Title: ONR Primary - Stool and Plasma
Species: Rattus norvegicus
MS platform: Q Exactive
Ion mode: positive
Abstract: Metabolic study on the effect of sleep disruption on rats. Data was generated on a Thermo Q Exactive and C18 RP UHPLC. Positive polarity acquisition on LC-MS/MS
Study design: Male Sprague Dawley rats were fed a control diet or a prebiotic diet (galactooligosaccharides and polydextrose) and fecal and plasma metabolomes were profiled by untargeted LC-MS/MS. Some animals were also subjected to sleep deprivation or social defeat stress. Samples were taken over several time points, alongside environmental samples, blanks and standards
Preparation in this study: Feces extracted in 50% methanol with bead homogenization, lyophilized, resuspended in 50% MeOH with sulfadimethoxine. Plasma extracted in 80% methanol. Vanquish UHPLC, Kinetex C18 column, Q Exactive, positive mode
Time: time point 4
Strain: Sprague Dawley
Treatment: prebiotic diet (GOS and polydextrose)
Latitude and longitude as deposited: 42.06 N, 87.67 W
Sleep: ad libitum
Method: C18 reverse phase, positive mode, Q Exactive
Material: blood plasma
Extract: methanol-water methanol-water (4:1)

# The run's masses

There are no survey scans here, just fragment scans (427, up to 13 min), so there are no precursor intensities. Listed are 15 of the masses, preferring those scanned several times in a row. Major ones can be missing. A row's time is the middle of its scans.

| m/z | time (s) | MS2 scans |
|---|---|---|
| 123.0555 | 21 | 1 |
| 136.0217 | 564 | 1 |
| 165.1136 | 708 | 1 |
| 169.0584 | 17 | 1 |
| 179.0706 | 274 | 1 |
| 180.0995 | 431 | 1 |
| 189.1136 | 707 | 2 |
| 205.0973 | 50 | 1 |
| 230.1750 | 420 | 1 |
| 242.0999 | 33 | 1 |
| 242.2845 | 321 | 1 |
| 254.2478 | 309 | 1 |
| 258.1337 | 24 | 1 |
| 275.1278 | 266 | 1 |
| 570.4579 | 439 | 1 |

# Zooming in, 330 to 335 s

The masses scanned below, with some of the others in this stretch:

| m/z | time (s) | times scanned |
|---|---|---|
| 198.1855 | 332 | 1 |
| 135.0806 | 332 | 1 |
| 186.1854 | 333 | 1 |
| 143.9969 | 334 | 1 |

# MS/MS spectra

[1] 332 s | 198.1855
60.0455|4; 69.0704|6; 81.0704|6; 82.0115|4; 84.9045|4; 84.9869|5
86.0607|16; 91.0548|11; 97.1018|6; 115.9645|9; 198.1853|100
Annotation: Likely formula C12H23NO ([M+H]+, ion C12H24NO+).
Candidates for C12H23NO [M+H]+, with the chance of each: Azacyclotridecan-2-one, O=C1CCCCCCCCCCCN1: 0.29 | 4-(2,2,3-trimethylcyclopentyl)butanamide, CC1CCC(CCCC(N)=O)C1(C)C: 0.05 | other: 0.66
Assigned peaks: 60.0455 C2H6NO+ | 69.0704 C5H9+ | 81.0704 C6H9+ | 86.0607 C4H8NO+ | 91.0548 C7H7+ | 97.1018 C7H13+ | 198.1853 C12H24NO+ precursor

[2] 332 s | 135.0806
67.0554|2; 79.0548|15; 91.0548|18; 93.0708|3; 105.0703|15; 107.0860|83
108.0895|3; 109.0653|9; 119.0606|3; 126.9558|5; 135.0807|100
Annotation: The ion is C9H11O+. Likely class: Benzene and substituted derivatives.
Assigned peaks: 79.0548 C6H7+ (loss of C3H4O) | 91.0548 C7H7+ (loss of C2H4O) | 105.0703 C8H9+ (loss of CH2O) | 107.0860 C8H11+ (loss of CO) | 109.0653 C7H9O+ (loss of C2H2) | 135.0807 C9H11O+ precursor

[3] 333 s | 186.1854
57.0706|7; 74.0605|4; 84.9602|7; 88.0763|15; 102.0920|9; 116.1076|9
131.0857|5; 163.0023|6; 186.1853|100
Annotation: Likely formula C11H23NO ([M+H]+, ion C11H24NO+).
Assigned peaks: 57.0706 C4H9+ | 74.0605 C3H8NO+ | 88.0763 C4H10NO+ (loss of C7H14) | 102.0920 C5H12NO+ (loss of C6H12) | 116.1076 C6H14NO+ (loss of C5H10) | 186.1853 C11H24NO+ precursor

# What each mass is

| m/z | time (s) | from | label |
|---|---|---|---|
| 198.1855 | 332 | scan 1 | probably C12H23NO [M+H]+ |
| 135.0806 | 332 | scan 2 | C9H11O+ |
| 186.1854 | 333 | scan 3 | probably C11H23NO [M+H]+ |
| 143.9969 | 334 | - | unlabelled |